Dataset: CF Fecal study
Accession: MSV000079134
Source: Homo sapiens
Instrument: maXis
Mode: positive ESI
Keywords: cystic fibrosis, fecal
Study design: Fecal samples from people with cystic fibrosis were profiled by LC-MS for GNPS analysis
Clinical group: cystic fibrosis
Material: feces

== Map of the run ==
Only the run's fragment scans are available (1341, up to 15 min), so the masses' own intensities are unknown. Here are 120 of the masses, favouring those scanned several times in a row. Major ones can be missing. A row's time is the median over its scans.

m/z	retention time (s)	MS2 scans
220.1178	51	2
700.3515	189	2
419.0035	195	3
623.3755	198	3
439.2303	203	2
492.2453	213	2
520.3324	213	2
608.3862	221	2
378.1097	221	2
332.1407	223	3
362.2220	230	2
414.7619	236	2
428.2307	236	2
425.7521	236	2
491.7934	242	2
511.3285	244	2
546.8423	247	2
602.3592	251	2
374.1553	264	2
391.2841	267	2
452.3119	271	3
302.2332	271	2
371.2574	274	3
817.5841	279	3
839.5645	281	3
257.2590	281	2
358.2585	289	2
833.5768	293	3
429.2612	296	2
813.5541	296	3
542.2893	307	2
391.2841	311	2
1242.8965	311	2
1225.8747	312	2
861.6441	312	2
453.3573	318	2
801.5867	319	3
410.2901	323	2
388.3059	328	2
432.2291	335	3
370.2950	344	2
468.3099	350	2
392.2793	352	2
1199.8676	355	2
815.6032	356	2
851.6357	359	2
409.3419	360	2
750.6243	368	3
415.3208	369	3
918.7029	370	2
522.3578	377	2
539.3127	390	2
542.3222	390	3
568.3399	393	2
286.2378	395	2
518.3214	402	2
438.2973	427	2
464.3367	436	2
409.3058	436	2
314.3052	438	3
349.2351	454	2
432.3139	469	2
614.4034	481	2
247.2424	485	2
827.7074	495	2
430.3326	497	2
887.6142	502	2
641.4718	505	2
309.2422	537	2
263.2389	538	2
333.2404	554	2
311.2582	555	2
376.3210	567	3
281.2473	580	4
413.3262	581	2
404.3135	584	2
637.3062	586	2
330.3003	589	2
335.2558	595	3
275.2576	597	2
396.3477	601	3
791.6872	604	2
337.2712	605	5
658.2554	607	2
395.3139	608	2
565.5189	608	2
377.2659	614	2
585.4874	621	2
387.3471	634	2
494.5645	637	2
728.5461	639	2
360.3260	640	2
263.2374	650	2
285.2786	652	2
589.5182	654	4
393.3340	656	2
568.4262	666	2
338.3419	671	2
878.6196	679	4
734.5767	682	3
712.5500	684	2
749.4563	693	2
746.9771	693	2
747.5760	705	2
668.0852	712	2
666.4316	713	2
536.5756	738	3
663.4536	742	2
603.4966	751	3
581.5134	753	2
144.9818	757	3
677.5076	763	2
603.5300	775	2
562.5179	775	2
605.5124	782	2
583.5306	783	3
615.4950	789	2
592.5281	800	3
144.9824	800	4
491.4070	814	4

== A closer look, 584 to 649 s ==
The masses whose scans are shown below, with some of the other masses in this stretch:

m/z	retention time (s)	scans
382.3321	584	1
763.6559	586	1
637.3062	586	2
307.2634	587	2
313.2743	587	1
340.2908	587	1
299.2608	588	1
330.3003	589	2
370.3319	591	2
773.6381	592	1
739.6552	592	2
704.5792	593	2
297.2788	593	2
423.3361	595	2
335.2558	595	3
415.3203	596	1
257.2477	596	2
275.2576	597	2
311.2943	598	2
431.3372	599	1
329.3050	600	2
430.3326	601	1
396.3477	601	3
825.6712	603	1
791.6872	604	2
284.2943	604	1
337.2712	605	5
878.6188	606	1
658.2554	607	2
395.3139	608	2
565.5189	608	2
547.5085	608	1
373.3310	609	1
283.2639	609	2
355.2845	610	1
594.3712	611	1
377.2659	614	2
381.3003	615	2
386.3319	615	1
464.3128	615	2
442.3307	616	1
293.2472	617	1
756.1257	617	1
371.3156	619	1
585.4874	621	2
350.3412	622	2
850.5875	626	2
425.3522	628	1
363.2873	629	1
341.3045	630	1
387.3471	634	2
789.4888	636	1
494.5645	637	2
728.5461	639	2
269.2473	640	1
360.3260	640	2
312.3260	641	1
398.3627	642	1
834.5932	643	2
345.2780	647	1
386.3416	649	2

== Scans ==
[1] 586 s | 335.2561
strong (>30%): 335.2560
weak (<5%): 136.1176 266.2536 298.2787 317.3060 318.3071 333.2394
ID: Best ion formula, uncertain: C19H36NaO3+. Another ion of the same compound would help confirm this.

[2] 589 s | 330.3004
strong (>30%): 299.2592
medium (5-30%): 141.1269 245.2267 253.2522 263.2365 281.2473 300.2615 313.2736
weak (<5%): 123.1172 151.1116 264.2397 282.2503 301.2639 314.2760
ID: Ion C19H40NO3+, likely [M+NH4]+ of C19H36O3; structure open.
Peak formulas, by exact mass: 141.1269 = C9H17O+; 245.2267 = C18H29+; 253.2522 = C17H33O+; 263.2365 = C18H31O+; 281.2473 = C18H33O2+; 299.2592 = C18H35O3+; 313.2736 = C19H37O3+
Structure candidates for C19H36O3 [M+NH4]+, most likely first: Methyl 10-oxooctadecanoate, CCCCCCCCC(=O)CCCCCCCCC(=O)OC: 0.26; Methyl 12-oxooctadecanoate, CCCCCCC(=O)CCCCCCCCCCC(=O)OC: 0.05; Methyl 9-oxooctadecanoate, CCCCCCCCCC(=O)CCCCCCCC(=O)OC: 0.03; not listed: 0.66

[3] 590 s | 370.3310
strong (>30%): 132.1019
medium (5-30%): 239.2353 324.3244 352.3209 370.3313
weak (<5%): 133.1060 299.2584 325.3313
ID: Composition C22H44NO3+; not identified further.
Peak formulas, by exact mass: 132.1019 = C6H14NO2+; 239.2353 = C16H31O+; 324.3244 = C21H42NO+; 352.3209 = C22H42NO2+; 370.3313 = C22H44NO3+ (precursor)

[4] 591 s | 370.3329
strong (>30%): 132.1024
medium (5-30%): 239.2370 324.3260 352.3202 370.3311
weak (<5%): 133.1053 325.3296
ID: C22H43NO3, [M+H]+: Leu-C16:0 or an isomer (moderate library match). CCCCCCCCCCCCCCCC(=O)NC(CC(C)C)C(=O)O The spectrum does not place double bonds or branches.
Peak formulas, by exact mass: 132.1024 = C6H14NO2+; 324.3260 = C21H42NO+; 352.3202 = C22H42NO2+; 370.3311 = C22H44NO3+ (precursor)

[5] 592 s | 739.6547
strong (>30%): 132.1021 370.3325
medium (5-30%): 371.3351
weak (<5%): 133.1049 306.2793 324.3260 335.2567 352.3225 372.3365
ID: Elutes with scan 4, and the two masses fit one molecule, C22H43NO3, as [M+H]+ there and [2M+H]+ here. So this ion is probably C44H87N2O6+.
Peak formulas, by exact mass: 132.1021 = C6H14NO2+; 370.3325 = C22H44NO3+

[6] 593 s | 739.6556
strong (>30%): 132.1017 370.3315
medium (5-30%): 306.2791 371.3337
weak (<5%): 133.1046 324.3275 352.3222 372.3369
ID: Appears at about the same time as scan 4, and together they fit one molecule, C22H43NO3, as [M+H]+ there and [2M+H]+ here. The ion is then C44H87N2O6+.
Peak formulas, by exact mass: 132.1017 = C6H14NO2+; 306.2791 = C20H36NO+; 370.3315 = C22H44NO3+

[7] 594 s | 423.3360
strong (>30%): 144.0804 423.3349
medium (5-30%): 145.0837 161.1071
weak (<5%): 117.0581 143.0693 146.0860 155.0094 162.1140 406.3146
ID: A weak lead: FA 18:2 amide of tryptamine, C28H42N2O, [M+H]+.
Peak formulas, by exact mass: 144.0804 = C10H10N+; 161.1071 = C10H13N2+; 423.3349 = C28H43N2O+ (precursor)

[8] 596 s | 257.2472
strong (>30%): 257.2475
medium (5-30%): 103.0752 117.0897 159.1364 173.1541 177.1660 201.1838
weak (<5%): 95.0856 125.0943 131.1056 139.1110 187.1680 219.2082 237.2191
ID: Ion C16H33O2+, likely [M+H]+ of C16H32O2; structure open.

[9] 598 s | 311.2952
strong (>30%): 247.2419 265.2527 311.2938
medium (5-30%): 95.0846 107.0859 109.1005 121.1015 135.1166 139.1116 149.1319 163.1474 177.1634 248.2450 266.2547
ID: Ion C20H39O2+, likely [M+H]+ of C20H38O2; structure open.
Peak formulas, by exact mass: 95.0846 = C7H11+; 107.0859 = C8H11+; 109.1005 = C8H13+; 121.1015 = C9H13+; 135.1166 = C10H15+; 139.1116 = C9H15O+; 149.1319 = C11H17+; 163.1474 = C12H19+; 247.2419 = C18H31+; 265.2527 = C18H33O+; 311.2938 = C20H39O2+ (precursor)

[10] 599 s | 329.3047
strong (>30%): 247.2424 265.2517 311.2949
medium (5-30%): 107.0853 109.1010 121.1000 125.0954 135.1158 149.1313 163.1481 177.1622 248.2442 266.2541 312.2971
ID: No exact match. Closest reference: Methyl 12-hydroxyoctadecanoate, CCCCCCC(O)CCCCCCCCCCC(=O)OC ([M+H]+ 315.2894), shifted by +14.0157 (+CH2). Ion C20H41O3+, neutral C20H40O3. Most simply one more CH2 (methylated form or homolog), position undetermined. Treat the relationship as a lead only.
Peak formulas, by exact mass: 107.0853 = C8H11+; 109.1010 = C8H13+; 121.1000 = C9H13+; 125.0954 = C8H13O+; 135.1158 = C10H15+; 149.1313 = C11H17+; 163.1481 = C12H19+; 247.2424 = C18H31+; 265.2517 = C18H33O+; 311.2949 = C20H39O2+

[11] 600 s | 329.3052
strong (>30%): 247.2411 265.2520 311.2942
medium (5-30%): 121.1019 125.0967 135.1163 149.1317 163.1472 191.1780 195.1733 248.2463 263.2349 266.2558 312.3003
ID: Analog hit: Methyl 12-hydroxyoctadecanoate | CCCCCCC(O)CCCCCCCCCCC(=O)OC | [M+H]+ | delta +14.0157 | +CH2. Ion C20H41O3+, neutral C20H40O3. The scaffold is a hypothesis.
Peak formulas, by exact mass: 121.1019 = C9H13+; 125.0967 = C8H13O+; 135.1163 = C10H15+; 149.1317 = C11H17+; 163.1472 = C12H19+; 247.2411 = C18H31+; 265.2520 = C18H33O+; 311.2942 = C20H39O2+

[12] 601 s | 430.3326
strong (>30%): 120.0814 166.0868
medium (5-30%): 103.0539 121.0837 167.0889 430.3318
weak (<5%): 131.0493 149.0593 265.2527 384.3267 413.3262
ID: Composition C27H44NO3+; not identified further. Class: Carboxylic acids and derivatives.
Peak formulas, by exact mass: 103.0539 = C8H7+; 120.0814 = C8H10N+; 166.0868 = C9H12NO2+; 430.3318 = C27H44NO3+ (precursor)

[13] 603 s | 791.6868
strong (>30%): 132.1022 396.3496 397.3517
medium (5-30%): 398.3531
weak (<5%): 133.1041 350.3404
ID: Composition C48H91N2O6+; not identified further.
Peak formulas, by exact mass: 132.1022 = C6H14NO2+; 396.3496 = C27H44N2+•

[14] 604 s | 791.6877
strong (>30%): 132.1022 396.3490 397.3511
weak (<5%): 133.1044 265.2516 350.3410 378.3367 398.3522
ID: Composition C48H91N2O6+; not identified further. Class: Carboxylic acids and derivatives.
Peak formulas, by exact mass: 132.1022 = C6H14NO2+

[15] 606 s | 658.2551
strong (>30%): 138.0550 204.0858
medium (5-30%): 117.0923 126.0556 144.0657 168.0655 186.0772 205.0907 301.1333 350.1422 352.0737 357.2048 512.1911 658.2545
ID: Composition C26H44NO18+; not identified further. Class: Organooxygen compounds.
Peak formulas, by exact mass: 126.0556 = C6H8NO2+; 138.0550 = C7H8NO2+; 144.0657 = C6H10NO3+; 168.0655 = C8H10NO3+; 204.0858 = C8H14NO5+; 350.1422 = C14H24NO9+; 357.2048 = C22H29O4+; 658.2545 = C26H44NO18+ (precursor)

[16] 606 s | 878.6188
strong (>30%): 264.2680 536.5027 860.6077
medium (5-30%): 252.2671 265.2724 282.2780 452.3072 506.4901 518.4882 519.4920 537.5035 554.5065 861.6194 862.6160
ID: A weak lead: Hex2Cer 34:1;O3, C46H87NO14, [M+H]+.
Peak formulas, by exact mass: 252.2671 = C17H34N+; 264.2680 = C18H34N+; 282.2780 = C18H36NO+; 452.3072 = C33H40O+•; 506.4901 = C33H64NO2+; 536.5027 = C34H66NO3+; 860.6077 = C46H86NO13+; 861.6194 = C46H87NO13+•

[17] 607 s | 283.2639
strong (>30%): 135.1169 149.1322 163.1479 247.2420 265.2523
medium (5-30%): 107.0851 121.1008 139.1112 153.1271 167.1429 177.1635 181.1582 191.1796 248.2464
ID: Composition C18H35O2+; not identified further.
Peak formulas, by exact mass: 107.0851 = C8H11+; 121.1008 = C9H13+; 135.1169 = C10H15+; 139.1112 = C9H15O+; 149.1322 = C11H17+; 153.1271 = C10H17O+; 167.1429 = C11H19O+; 181.1582 = C12H21O+; 247.2420 = C18H31+; 265.2523 = C18H33O+

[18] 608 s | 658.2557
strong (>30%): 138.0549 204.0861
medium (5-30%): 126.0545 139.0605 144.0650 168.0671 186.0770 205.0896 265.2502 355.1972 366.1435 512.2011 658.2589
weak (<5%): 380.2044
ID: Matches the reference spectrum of Glycan Le-Y Tetra. Formula C26H45NO19, ion [M+H-H2O]+, structure CC(=O)NC1C(O)OC(CO)C(OC2OC(CO)C(O)C(O)C2OC2OC(C)C(O)C(O)C2O)C1OC1OC(C)C(O)C(O)C1O. Could also be Glycan Le-b Tetra (CC(=O)NC1C(O)OC(CO)C(OC2OC(C)C(O)C(O)C2O)C1OC1OC(CO)C(O)C(O)C1OC1OC(C)C(O)C(O)C1O).
Peak formulas, by exact mass: 126.0545 = C6H8NO2+; 138.0549 = C7H8NO2+; 144.0650 = C6H10NO3+; 204.0861 = C8H14NO5+; 658.2589 = C26H44NO18+ (precursor)

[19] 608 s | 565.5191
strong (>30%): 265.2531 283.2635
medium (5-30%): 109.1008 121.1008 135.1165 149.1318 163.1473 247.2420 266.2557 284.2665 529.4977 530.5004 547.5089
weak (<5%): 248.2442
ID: Composition C36H69O4+; not identified further.
Peak formulas, by exact mass: 109.1008 = C8H13+; 121.1008 = C9H13+; 135.1165 = C10H15+; 149.1318 = C11H17+; 163.1473 = C12H19+; 247.2420 = C18H31+; 265.2531 = C18H33O+; 283.2635 = C18H35O2+; 529.4977 = C36H65O2+; 547.5089 = C36H67O3+

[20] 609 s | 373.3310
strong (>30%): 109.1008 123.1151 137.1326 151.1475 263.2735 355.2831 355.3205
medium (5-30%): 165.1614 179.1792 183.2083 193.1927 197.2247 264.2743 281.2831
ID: A weak lead: MG 19:0, C22H44O4, [M+H]+.
Peak formulas, by exact mass: 109.1008 = C8H13+; 137.1326 = C10H17+; 151.1475 = C11H19+; 179.1792 = C13H23+; 263.2735 = C19H35+; 281.2831 = C19H37O+; 355.3205 = C22H43O3+

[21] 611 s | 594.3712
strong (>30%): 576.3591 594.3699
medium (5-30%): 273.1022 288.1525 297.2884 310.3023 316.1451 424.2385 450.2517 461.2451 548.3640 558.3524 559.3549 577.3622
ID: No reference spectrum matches. No formula scored well. Neutral losses: H2O to 576.3591, CH2O2 to 548.3640.

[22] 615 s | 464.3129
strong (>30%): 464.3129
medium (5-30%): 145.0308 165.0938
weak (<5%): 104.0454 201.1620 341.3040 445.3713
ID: Composition C28H43NNaO3+; not identified further. Another ion of the same compound would help confirm this.

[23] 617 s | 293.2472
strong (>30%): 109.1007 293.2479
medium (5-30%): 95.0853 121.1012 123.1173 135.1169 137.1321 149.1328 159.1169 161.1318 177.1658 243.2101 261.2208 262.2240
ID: A weak lead: FA 18:3 methyl ester, C19H32O2, [M+H]+.
Peak formulas, by exact mass: 95.0853 = C7H11+; 109.1007 = C8H13+; 121.1012 = C9H13+; 123.1173 = C9H15+; 135.1169 = C10H15+; 137.1321 = C10H17+; 149.1328 = C11H17+; 159.1169 = C12H15+; 161.1318 = C12H17+; 243.2101 = C18H27+; 261.2208 = C18H29O+; 293.2479 = C19H33O2+ (precursor)

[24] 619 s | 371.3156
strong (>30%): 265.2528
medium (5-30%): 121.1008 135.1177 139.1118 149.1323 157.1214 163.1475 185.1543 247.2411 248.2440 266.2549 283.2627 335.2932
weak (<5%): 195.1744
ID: Level 3: related to FA 18:1, with +C4H8O2 (+88.0524 Da). Likely C22H42O4, observed as [M+H]+. The link is tentative.
Peak formulas, by exact mass: 121.1008 = C9H13+; 139.1118 = C9H15O+; 149.1323 = C11H17+; 157.1214 = C9H17O2+; 163.1475 = C12H19+; 185.1543 = C11H21O2+; 195.1744 = C13H23O+; 265.2528 = C18H33O+; 335.2932 = C22H39O2+

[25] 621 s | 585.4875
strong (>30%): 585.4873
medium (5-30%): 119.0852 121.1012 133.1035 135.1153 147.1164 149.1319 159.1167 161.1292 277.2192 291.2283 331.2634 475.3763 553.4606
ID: Comes out with scan 23, and together they fit one molecule, C19H32O2, as [M+H]+ there and [2M+H]+ here. The ion is then C38H65O4+.
Peak formulas, by exact mass: 119.0852 = C9H11+; 121.1012 = C9H13+; 147.1164 = C11H15+; 149.1319 = C11H17+; 159.1167 = C12H15+; 331.2634 = C22H35O2+; 475.3763 = C30H51O4+; 553.4606 = C37H61O3+; 585.4873 = C38H65O4+ (precursor)

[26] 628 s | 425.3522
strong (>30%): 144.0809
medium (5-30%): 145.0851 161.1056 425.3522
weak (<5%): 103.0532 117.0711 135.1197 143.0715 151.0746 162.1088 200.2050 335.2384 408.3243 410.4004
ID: Lipid FA 18:1 amide of tryptamine (C28H44N2O, [M+H]+), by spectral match.
Peak formulas, by exact mass: 144.0809 = C10H10N+; 408.3243 = C28H42NO+; 425.3522 = C28H45N2O+ (precursor)

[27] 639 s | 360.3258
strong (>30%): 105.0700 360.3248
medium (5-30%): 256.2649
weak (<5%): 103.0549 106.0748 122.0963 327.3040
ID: Composition C24H42NO+; not identified further. Class: Fatty Acyls.
Peak formulas, by exact mass: 103.0549 = C8H7+; 105.0700 = C8H9+; 122.0963 = C8H12N+; 360.3248 = C24H42NO+ (precursor)

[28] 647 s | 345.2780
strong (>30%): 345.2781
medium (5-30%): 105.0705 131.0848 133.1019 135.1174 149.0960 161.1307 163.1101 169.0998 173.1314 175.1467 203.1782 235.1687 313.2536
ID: Best ion formula, uncertain: C23H37O2+.
Peak formulas, by exact mass: 105.0705 = C8H9+; 131.0848 = C10H11+; 133.1019 = C10H13+; 135.1174 = C10H15+; 149.0960 = C10H13O+; 173.1314 = C13H17+; 203.1782 = C15H23+; 235.1687 = C15H23O2+; 313.2536 = C22H33O+; 345.2781 = C23H37O2+ (precursor)

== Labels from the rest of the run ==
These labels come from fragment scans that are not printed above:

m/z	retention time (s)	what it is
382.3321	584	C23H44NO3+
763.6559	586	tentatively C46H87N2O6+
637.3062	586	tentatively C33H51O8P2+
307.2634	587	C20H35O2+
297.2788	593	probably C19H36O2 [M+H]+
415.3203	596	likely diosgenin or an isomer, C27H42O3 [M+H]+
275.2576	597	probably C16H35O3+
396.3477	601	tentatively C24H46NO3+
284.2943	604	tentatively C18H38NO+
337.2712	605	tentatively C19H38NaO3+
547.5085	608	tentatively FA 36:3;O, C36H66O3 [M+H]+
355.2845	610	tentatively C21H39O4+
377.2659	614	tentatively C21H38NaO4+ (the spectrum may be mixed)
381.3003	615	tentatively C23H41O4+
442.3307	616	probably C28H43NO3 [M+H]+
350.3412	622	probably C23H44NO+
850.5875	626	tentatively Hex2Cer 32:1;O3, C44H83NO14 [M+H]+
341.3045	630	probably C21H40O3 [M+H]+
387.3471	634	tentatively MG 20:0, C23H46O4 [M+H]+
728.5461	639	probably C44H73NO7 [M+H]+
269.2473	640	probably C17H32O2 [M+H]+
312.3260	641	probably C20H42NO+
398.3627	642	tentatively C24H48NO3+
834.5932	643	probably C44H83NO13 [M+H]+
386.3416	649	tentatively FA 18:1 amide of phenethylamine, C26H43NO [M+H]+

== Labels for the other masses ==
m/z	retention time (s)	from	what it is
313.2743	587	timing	probably [M+H]+ of the molecule that gives 330.3003 (C19H36O3)
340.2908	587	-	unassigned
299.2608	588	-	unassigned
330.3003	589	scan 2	probably C19H36O3 [M+NH4]+
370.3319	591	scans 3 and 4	tentatively Leu-C16:0 or an isomer, C22H43NO3 [M+H]+
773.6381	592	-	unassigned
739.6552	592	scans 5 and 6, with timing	probably [2M+H]+ of the molecule that gives 370.3319 (tentatively Leu-C16:0 or an isomer)
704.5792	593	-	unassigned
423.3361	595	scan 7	tentatively FA 18:2 amide of tryptamine, C28H42N2O [M+H]+
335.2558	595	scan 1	tentatively C19H36NaO3+
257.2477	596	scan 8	probably C16H32O2 [M+H]+
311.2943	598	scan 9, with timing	probably [M+H-H2O]+ of the molecule that gives 329.3050 (C20H40O3)
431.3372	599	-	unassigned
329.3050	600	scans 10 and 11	probably C20H40O3 [M+H]+
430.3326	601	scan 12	C27H44NO3+
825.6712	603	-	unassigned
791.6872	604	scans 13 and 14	C48H91N2O6+
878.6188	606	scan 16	tentatively Hex2Cer 34:1;O3, C46H87NO14 [M+H]+
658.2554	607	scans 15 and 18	putatively Glycan Le-Y Tetra or an isomer, C26H45NO19 [M+H-H2O]+
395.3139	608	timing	probably [M+Na]+ of the molecule that gives 373.3310 (tentatively MG 19:0)
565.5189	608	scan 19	C36H69O4+
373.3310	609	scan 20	tentatively MG 19:0, C22H44O4 [M+H]+
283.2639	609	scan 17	C18H35O2+
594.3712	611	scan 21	unassigned
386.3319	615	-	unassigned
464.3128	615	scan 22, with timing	probably [M+Na]+ of the molecule that gives 442.3307 (C28H43NO3)
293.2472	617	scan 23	tentatively FA 18:3 methyl ester, C19H32O2 [M+H]+
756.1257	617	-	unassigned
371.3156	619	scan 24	probably C22H42O4 [M+H]+
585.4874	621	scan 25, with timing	probably [2M+H]+ of the molecule that gives 293.2472 (tentatively FA 18:3 methyl ester)
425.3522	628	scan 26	putatively FA 18:1 amide of tryptamine, C28H44N2O [M+H]+
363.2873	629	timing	probably [M+Na]+ of the molecule that gives 341.3045 (C21H40O3)
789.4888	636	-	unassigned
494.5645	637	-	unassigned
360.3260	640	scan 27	C24H42NO+
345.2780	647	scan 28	tentatively C23H37O2+

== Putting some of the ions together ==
- At 589 s, 2 masses probably come from one molecule, C19H36O3: 330.3003 [M+NH4]+ and 313.2743 [M+H]+.
- At 591 s, 2 masses probably come from one molecule, tentatively Leu-C16:0 or an isomer (C22H43NO3): 370.3319 [M+H]+ and 739.6552 [2M+H]+.
- At 600 s, 2 masses probably come from one molecule, C20H40O3: 329.3050 [M+H]+ and 311.2943 [M+H-H2O]+.
- At 609 s, 2 masses probably come from one molecule, tentatively MG 19:0 (C22H44O4): 373.3310 [M+H]+ and 395.3139 [M+Na]+.
- At 616 s, 2 masses probably come from one molecule, C28H43NO3: 442.3307 [M+H]+ and 464.3128 [M+Na]+.
- At 617 s, 2 masses probably come from one molecule, tentatively FA 18:3 methyl ester (C19H32O2): 293.2472 [M+H]+ and 585.4874 [2M+H]+.
- At 630 s, 2 masses probably come from one molecule, C21H40O3: 341.3045 [M+H]+ and 363.2873 [M+Na]+.